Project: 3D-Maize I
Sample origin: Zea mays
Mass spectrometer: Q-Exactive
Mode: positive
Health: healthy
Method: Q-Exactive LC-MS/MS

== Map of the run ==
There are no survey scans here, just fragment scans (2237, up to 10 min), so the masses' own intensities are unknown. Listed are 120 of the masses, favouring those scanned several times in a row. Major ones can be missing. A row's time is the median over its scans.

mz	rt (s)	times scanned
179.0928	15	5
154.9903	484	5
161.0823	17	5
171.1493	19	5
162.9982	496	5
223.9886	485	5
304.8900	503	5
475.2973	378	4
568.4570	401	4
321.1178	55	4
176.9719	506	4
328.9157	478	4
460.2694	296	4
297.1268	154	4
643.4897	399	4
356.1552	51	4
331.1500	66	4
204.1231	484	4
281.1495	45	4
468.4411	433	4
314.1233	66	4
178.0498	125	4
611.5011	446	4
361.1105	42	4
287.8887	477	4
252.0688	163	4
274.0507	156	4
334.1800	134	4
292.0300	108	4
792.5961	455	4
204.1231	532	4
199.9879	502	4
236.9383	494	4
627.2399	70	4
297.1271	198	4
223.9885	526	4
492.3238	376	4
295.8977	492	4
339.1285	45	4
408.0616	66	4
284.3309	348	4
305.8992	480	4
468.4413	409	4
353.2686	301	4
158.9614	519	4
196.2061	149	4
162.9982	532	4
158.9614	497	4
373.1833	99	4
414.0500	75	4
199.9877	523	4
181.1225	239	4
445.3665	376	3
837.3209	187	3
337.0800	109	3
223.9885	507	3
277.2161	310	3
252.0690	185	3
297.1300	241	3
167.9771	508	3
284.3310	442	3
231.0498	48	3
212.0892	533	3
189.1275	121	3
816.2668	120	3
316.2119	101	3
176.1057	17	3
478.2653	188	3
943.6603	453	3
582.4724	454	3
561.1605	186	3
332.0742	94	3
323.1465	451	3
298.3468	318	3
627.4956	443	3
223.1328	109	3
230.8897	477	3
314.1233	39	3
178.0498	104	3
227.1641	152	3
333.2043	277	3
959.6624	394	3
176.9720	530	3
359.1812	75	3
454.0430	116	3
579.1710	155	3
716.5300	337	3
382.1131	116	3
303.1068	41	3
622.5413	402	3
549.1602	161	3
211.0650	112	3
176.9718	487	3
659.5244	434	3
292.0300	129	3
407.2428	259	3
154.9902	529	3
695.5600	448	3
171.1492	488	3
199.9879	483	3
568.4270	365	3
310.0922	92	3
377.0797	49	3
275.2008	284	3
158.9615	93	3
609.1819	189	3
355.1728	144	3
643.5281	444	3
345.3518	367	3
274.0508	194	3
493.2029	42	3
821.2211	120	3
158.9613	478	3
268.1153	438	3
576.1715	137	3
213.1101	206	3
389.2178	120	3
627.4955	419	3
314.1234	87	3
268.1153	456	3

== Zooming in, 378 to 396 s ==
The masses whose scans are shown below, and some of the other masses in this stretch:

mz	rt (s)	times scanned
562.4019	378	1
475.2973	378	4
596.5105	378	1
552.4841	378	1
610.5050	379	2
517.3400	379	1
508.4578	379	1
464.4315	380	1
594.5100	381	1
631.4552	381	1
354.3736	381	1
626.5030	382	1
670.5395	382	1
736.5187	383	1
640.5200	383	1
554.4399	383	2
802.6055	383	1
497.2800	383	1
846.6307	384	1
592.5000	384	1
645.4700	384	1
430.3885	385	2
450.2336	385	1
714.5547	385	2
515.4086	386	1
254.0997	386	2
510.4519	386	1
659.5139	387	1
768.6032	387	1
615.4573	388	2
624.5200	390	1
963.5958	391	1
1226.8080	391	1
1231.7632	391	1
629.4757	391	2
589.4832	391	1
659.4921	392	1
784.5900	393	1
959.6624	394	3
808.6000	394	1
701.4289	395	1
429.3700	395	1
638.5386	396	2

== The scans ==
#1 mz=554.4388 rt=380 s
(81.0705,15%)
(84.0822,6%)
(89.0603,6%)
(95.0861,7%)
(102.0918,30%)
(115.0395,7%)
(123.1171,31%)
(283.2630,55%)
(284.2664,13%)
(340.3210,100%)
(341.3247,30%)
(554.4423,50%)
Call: Ion formula C32H60NO6+; adduct and structure open.
Fragment ions:
  554.4423 C32H60NO6+ (precursor)
  340.3210 C21H42NO2+
  283.2630 C18H35O2+
  115.0395 C5H7O3+
  102.0918 C5H12NO+
  95.0861 C7H11+
  81.0705 C6H9+

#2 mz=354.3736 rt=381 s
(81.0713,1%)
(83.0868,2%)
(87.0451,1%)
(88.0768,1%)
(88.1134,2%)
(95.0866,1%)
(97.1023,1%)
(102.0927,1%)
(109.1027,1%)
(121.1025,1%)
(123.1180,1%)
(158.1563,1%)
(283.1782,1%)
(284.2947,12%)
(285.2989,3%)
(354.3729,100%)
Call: Likely amylamine-C18:0, CCCCCCCCCCCCCCCCCC(=O)NCCCCC or a close isomer (C23H47NO, [M+H]+). Likely class: Fatty Acyls.
Fragment ions:
  354.3729 C23H48NO+ (precursor)
  284.2947 C18H38NO+ (C5H10 lost)
  97.1023 C7H13+
  95.0866 C7H11+
  88.0768 C4H10NO+
  83.0868 C6H11+
Chance of each structure for C23H47NO [M+H]+:
  amylamine-C18:0, CCCCCCCCCCCCCCCCCC(=O)NCCCCC, p=0.05
  CCCCCCCCCCCCCCCCCC(=O)NCC(C)CC (in silico), p=0.05
  N-(3-methylbutyl)octadecanamide, CCCCCCCCCCCCCCCCCC(=O)NCCC(C)C, p=0.04
  something else, p=0.86

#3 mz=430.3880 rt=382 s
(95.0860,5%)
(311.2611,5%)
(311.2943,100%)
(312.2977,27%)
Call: [M]+ of C25H52NO4; a weak lead is bis(2-hydroxyethyl)-methyl-(2-octadecanoyloxyethyl)azanium, CCCCCCCCCCCCCCCCCC(=O)OCC[N+](C)(CCO)CCO or something close to it.
Fragment ions:
  311.2943 C20H39O2+
  95.0860 C7H11+

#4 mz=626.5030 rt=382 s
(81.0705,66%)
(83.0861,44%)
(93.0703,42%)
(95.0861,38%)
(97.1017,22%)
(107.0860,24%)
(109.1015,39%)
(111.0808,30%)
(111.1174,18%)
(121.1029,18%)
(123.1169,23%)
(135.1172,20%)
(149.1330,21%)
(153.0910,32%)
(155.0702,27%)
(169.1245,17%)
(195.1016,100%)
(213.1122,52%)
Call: Low-mass fragments fit 149.1330 C11H17+, 135.1172 C10H15+, 111.1174 C8H15+, 111.0808 C7H11O+, 109.1015 C8H13+, 107.0860 C8H11+, 97.1017 C7H13+, 95.0861 C7H11+, 93.0703 C7H9+, 83.0861 C6H11+, 81.0705 C6H9+. Formula: undetermined. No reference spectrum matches.

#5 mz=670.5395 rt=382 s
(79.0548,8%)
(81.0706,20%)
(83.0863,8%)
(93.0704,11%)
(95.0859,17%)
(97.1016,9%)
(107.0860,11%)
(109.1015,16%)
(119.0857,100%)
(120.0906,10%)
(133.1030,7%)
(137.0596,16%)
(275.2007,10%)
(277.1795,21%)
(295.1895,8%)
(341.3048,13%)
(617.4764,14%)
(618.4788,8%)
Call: Low-mass fragments fit 119.0857 C9H11+, 109.1015 C8H13+, 107.0860 C8H11+, 97.1016 C7H13+, 95.0859 C7H11+, 93.0704 C7H9+, 83.0863 C6H11+, 81.0706 C6H9+, 79.0548 C6H7+. Formula: undetermined. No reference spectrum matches.

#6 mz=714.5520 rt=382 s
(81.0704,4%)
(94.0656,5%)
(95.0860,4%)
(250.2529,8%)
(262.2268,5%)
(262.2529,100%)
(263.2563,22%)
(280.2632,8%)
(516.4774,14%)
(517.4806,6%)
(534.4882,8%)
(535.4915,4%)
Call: A weak lead: HexCer 34:2;O3, C40H75NO9, [M+H]+.
Fragment ions:
  535.4915 C38H63O+
  534.4882 C34H64NO3+
  516.4774 C34H62NO2+
  280.2632 C18H34NO+
  262.2529 C18H32N+
  250.2529 C17H32N+
  95.0860 C7H11+
  94.0656 C6H8N+
  81.0704 C6H9+

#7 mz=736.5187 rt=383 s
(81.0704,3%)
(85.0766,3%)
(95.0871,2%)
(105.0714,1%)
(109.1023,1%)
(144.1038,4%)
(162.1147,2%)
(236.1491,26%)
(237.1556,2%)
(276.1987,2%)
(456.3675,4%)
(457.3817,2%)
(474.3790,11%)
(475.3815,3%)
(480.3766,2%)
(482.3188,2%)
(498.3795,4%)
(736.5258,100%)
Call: [M+H]+ of DGTS 35:9, C45H69NO7 (rule-based lipid annotation). Only the total of carbons and double bonds is known.
Fragment ions:
  736.5258 C45H70NO7+ (precursor)
  498.3795 C28H52NO6+
  474.3790 C26H52NO6+
  456.3675 C26H50NO5+
  236.1491 C10H22NO5+
  109.1023 C8H13+
  81.0704 C6H9+

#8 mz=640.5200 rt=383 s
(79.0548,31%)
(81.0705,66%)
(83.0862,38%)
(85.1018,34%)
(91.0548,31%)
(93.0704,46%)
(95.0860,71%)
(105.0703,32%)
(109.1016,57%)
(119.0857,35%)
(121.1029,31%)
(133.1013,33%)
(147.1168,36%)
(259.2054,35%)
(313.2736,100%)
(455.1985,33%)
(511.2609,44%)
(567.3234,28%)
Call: Low-mass fragments fit 147.1168 C11H15+, 133.1013 C10H13+, 119.0857 C9H11+, 109.1016 C8H13+, 105.0703 C8H9+, 95.0860 C7H11+, 93.0704 C7H9+, 91.0548 C7H7+, 85.1018 C6H13+, 83.0862 C6H11+, 81.0705 C6H9+, 79.0548 C6H7+. Formula: undetermined. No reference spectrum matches.

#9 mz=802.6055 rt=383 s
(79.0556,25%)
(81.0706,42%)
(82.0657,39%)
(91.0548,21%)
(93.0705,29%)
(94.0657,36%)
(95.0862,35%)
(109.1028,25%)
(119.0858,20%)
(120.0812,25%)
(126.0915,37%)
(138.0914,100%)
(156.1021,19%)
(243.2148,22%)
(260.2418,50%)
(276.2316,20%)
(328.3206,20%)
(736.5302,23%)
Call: Low-mass fragments fit 120.0812 C8H10N+, 119.0858 C9H11+, 95.0862 C7H11+, 94.0657 C6H8N+, 93.0705 C7H9+, 91.0548 C7H7+, 82.0657 C5H8N+, 81.0706 C6H9+. Formula: undetermined. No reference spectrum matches.

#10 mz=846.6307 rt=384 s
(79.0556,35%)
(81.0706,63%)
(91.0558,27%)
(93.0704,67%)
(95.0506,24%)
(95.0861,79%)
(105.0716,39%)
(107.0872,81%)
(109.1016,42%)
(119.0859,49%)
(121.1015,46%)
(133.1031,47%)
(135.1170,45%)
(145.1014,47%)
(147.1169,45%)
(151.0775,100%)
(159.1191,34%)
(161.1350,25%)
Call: Low-mass fragments fit 147.1169 C11H15+, 145.1014 C11H13+, 135.1170 C10H15+, 119.0859 C9H11+, 109.1016 C8H13+, 95.0861 C7H11+, 93.0704 C7H9+, 81.0706 C6H9+. Formula: undetermined. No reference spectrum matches.

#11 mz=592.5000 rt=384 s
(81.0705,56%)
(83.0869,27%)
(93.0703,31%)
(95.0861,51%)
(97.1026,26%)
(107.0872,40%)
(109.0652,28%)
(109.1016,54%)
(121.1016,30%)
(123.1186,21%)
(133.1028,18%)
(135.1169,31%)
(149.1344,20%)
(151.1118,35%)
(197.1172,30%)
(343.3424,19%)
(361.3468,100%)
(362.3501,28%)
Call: Low-mass fragments fit 135.1169 C10H15+, 109.1016 C8H13+, 109.0652 C7H9O+, 95.0861 C7H11+, 93.0703 C7H9+, 81.0705 C6H9+. Formula: undetermined. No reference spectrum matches.

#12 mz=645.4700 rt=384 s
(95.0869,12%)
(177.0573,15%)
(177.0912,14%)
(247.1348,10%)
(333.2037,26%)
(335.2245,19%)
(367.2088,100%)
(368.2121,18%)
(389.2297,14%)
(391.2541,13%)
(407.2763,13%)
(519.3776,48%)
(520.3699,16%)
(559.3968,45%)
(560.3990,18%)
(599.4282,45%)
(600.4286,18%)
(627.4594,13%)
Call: Tentative composition C37H66NaO7+.
Fragment ions:
  627.4594 C37H64NaO6+ (H2O lost)
  599.4282 C35H60NaO6+ (C2H6O lost)
  559.3968 C32H56NaO6+ (C5H10O lost)
  407.2763 C22H40NaO5+
  389.2297 C21H34NaO5+
  367.2088 C18H32NaO6+
  335.2245 C20H31O4+
  333.2037 C18H30NaO4+
  247.1348 C15H19O3+
  177.0912 C11H13O2+
Chance of each structure for C37H66O7 [M+Na]+:
  Bullatacin, CCCCCCCCCCC(O)C1CCC(C2CCC(C(O)CCCCCCCCCCC(O)CC3=CC(C)OC3=O)O2)O1, p=0.10
  something else, p=0.90

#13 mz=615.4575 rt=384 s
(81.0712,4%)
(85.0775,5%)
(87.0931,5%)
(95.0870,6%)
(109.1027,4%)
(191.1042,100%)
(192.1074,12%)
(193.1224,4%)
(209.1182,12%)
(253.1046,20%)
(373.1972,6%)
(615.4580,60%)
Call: Tentative composition C36H64NaO6+.
Fragment ions:
  615.4580 C36H64NaO6+ (precursor)
  253.1046 C11H18NaO5+
  209.1182 C12H17O3+
  193.1224 C12H17O2+
  191.1042 C10H16NaO2+

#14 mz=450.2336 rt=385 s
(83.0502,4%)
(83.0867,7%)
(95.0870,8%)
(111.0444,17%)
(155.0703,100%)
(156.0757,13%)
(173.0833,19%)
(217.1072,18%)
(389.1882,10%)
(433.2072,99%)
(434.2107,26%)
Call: [M+NH4]+ of C20H32O10, probably 1,4,7,14,17,20-hexaoxacyclohexacosane-8,13,21,26-tetrone, O=C1CCCCC(=O)OCCOCCOC(=O)CCCCC(=O)OCCOCCO1. Likely class: Carboxylic acids and derivatives.
Fragment ions:
  433.2072 C20H33O10+ (NH3 lost)
  217.1072 C10H17O5+
  173.0833 C11H11NO+•
  155.0703 C8H11O3+
  111.0444 C6H7O2+
  83.0867 C6H11+
  83.0502 C5H7O+
Chance of each structure for C20H32O10 [M+NH4]+:
  1,4,7,14,17,20-hexaoxacyclohexacosane-8,13,21,26-tetrone, O=C1CCCCC(=O)OCCOCCOC(=O)CCCCC(=O)OCCOCCO1, p=0.72
  something else, p=0.28

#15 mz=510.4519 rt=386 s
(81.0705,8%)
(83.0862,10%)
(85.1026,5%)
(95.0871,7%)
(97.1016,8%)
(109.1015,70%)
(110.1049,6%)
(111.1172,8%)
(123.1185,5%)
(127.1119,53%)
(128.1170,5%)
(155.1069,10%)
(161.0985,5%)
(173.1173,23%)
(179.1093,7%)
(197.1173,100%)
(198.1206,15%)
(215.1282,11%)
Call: Candidate ion formulas, none certain: C31H60NO4+ 0.77. Assuming C31H60NO4+: peaks explained: 215.1282 C11H19O4+, 197.1173 C11H17O3+, 173.1173 C9H17O3+, 155.1069 C9H15O2+, 127.1119 C8H15O+, 111.1172 C8H15+, 109.1015 C8H13+, 97.1016 C7H13+, 83.0862 C6H11+, 81.0705 C6H9+. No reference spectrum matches.

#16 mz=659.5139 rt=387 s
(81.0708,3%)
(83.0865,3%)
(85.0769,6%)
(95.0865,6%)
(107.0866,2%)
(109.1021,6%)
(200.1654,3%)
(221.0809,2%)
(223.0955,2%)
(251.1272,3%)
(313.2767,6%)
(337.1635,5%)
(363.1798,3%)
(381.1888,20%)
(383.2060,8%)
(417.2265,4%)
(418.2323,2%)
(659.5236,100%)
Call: Low-mass fragments fit 109.1021 C8H13+, 107.0866 C8H11+, 95.0865 C7H11+, 85.0769 C4H9N2+, 83.0865 C6H11+, 81.0708 C6H9+. Formula: undetermined. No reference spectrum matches.

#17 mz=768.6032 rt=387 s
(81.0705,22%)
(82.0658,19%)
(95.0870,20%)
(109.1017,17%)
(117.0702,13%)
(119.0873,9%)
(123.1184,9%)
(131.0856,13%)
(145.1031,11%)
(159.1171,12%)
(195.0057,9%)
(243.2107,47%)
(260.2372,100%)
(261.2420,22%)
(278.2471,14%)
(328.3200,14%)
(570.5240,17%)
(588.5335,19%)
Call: A weak lead: HexCer 38:3;O3, C44H81NO9, [M+H]+.
Fragment ions:
  260.2372 C18H30N+
  243.2107 C18H27+
  159.1171 C12H15+
  131.0856 C10H11+
  117.0702 C9H9+
  109.1017 C8H13+
  82.0658 C5H8N+
  81.0705 C6H9+

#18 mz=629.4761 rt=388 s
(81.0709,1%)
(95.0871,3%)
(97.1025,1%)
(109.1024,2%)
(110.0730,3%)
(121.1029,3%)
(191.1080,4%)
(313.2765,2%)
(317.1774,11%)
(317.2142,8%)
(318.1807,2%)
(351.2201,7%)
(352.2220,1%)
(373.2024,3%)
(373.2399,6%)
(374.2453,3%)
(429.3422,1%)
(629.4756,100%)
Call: Tentative composition C37H66NaO6+.

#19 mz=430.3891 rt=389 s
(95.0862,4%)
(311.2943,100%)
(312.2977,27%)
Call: [M]+ of C25H52NO4; a weak lead is bis(2-hydroxyethyl)-methyl-(2-octadecanoyloxyethyl)azanium, CCCCCCCCCCCCCCCCCC(=O)OCC[N+](C)(CCO)CCO or something close to it.
Fragment ions:
  311.2943 C20H39O2+
  95.0862 C7H11+

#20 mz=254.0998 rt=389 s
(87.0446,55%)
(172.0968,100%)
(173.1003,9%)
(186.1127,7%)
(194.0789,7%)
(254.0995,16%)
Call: Tentatively 2-[acetyl(2-acetyloxyethyl)amino]ethyl acetate, CC(=O)OCCN(CCOC(C)=O)C(C)=O (C10H17NO5, [M+Na]+).
Fragment ions:
  254.0995 C10H17NNaO5+ (precursor)
  194.0789 C8H13NNaO3+ (C2H4O2 lost)
  186.1127 C9H16NO3+ (CHNaO2 lost)
  172.0968 C8H14NO3+ (C2H3NaO2 lost)
  87.0446 C4H7O2+
Chance of each structure for C10H17NO5 [M+Na]+:
  2-[acetyl(2-acetyloxyethyl)amino]ethyl acetate, CC(=O)OCCN(CCOC(C)=O)C(C)=O, p=0.65
  something else, p=0.35

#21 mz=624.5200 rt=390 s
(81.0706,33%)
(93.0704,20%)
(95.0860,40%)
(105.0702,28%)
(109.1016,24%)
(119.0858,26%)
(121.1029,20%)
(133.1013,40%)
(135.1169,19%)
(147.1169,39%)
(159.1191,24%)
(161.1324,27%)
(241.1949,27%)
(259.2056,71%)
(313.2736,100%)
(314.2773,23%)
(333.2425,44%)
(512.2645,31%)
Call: Tentative composition C37H70NO6+.
Fragment ions:
  333.2425 C21H33O3+
  313.2736 C19H37O3+
  259.2056 C18H27O+
  241.1949 C18H25+
  161.1324 C12H17+
  147.1169 C11H15+
  135.1169 C10H15+
  133.1013 C10H13+
  119.0858 C9H11+
  109.1016 C8H13+
  105.0702 C8H9+
  95.0860 C7H11+
  93.0704 C7H9+
  81.0706 C6H9+

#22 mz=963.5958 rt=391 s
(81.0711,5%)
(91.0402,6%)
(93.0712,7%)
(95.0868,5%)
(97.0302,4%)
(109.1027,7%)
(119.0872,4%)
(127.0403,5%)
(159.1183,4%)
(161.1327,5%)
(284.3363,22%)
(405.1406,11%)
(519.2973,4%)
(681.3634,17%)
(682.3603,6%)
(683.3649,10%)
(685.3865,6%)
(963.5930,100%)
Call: Tentative composition C53H88O13P+.

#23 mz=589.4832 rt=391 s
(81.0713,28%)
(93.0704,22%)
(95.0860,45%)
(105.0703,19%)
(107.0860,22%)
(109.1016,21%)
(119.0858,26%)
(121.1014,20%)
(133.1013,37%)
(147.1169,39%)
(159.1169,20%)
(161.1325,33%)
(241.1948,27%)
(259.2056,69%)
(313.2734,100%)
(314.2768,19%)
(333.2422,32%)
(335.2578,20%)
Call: C37H65O5+; most likely C37H64O5 as [M+H]+. No structure assigned. Likely class: Glycerolipids.
Fragment ions:
  335.2578 C21H35O3+
  333.2422 C21H33O3+
  313.2734 C19H37O3+
  259.2056 C18H27O+
  241.1948 C18H25+
  161.1325 C12H17+
  159.1169 C12H15+
  147.1169 C11H15+
  133.1013 C10H13+
  119.0858 C9H11+
  109.1016 C8H13+
  107.0860 C8H11+
  105.0703 C8H9+
  95.0860 C7H11+
  93.0704 C7H9+

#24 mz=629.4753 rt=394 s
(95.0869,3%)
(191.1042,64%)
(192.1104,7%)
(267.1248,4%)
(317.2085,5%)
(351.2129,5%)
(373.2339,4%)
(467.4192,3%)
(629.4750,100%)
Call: Tentative composition C37H66NaO6+.
Fragment ions:
  629.4750 C37H66NaO6+ (precursor)
  317.2085 C18H30NaO3+
  267.1248 C14H19O5+
  191.1042 C10H16NaO2+

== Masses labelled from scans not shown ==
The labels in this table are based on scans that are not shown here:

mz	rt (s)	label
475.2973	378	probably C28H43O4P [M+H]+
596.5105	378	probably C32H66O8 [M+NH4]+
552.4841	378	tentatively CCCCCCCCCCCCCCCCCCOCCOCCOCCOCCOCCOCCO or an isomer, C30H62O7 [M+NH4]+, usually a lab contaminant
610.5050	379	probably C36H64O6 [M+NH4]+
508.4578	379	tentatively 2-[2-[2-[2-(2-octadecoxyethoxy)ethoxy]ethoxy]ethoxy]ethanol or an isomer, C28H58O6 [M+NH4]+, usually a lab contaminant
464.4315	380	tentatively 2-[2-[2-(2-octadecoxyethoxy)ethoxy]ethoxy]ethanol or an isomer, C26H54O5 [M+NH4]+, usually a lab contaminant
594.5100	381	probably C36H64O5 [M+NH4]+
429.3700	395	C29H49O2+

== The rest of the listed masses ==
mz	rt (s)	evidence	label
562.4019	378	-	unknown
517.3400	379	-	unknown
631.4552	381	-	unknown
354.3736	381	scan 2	likely amylamine-C18:0 or an isomer, C23H47NO [M+H]+
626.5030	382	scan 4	unknown
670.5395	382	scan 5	unknown
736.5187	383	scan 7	DGTS 35:9, C45H69NO7 [M+H]+
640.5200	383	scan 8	unknown
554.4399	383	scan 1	C32H60NO6+
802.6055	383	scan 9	unknown
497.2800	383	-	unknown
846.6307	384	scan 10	unknown
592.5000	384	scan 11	unknown
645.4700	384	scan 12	tentatively C37H66NaO7+
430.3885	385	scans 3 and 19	tentatively bis(2-hydroxyethyl)-methyl-(2-octadecanoyloxyethyl)azanium or an isomer, C25H52NO4 [M]+, usually a lab contaminant
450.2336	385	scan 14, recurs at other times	likely 1,4,7,14,17,20-hexaoxacyclohexacosane-8,13,21,26-tetrone, C20H32O10 [M+NH4]+, usually a lab contaminant (perhaps background, or a peak's tail)
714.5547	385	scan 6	tentatively HexCer 34:2;O3, C40H75NO9 [M+H]+
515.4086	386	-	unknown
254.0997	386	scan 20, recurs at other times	tentatively 2-[acetyl(2-acetyloxyethyl)amino]ethyl acetate, C10H17NO5 [M+Na]+, usually a lab contaminant (perhaps background, or a peak's tail)
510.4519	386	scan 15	unknown
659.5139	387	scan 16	unknown
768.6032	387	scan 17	tentatively HexCer 38:3;O3, C44H81NO9 [M+H]+
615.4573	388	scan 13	tentatively C36H64NaO6+
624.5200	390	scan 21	tentatively C37H70NO6+
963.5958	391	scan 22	tentatively C53H88O13P+
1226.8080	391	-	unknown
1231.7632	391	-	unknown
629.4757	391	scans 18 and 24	tentatively C37H66NaO6+
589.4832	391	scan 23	probably C37H64O5 [M+H]+
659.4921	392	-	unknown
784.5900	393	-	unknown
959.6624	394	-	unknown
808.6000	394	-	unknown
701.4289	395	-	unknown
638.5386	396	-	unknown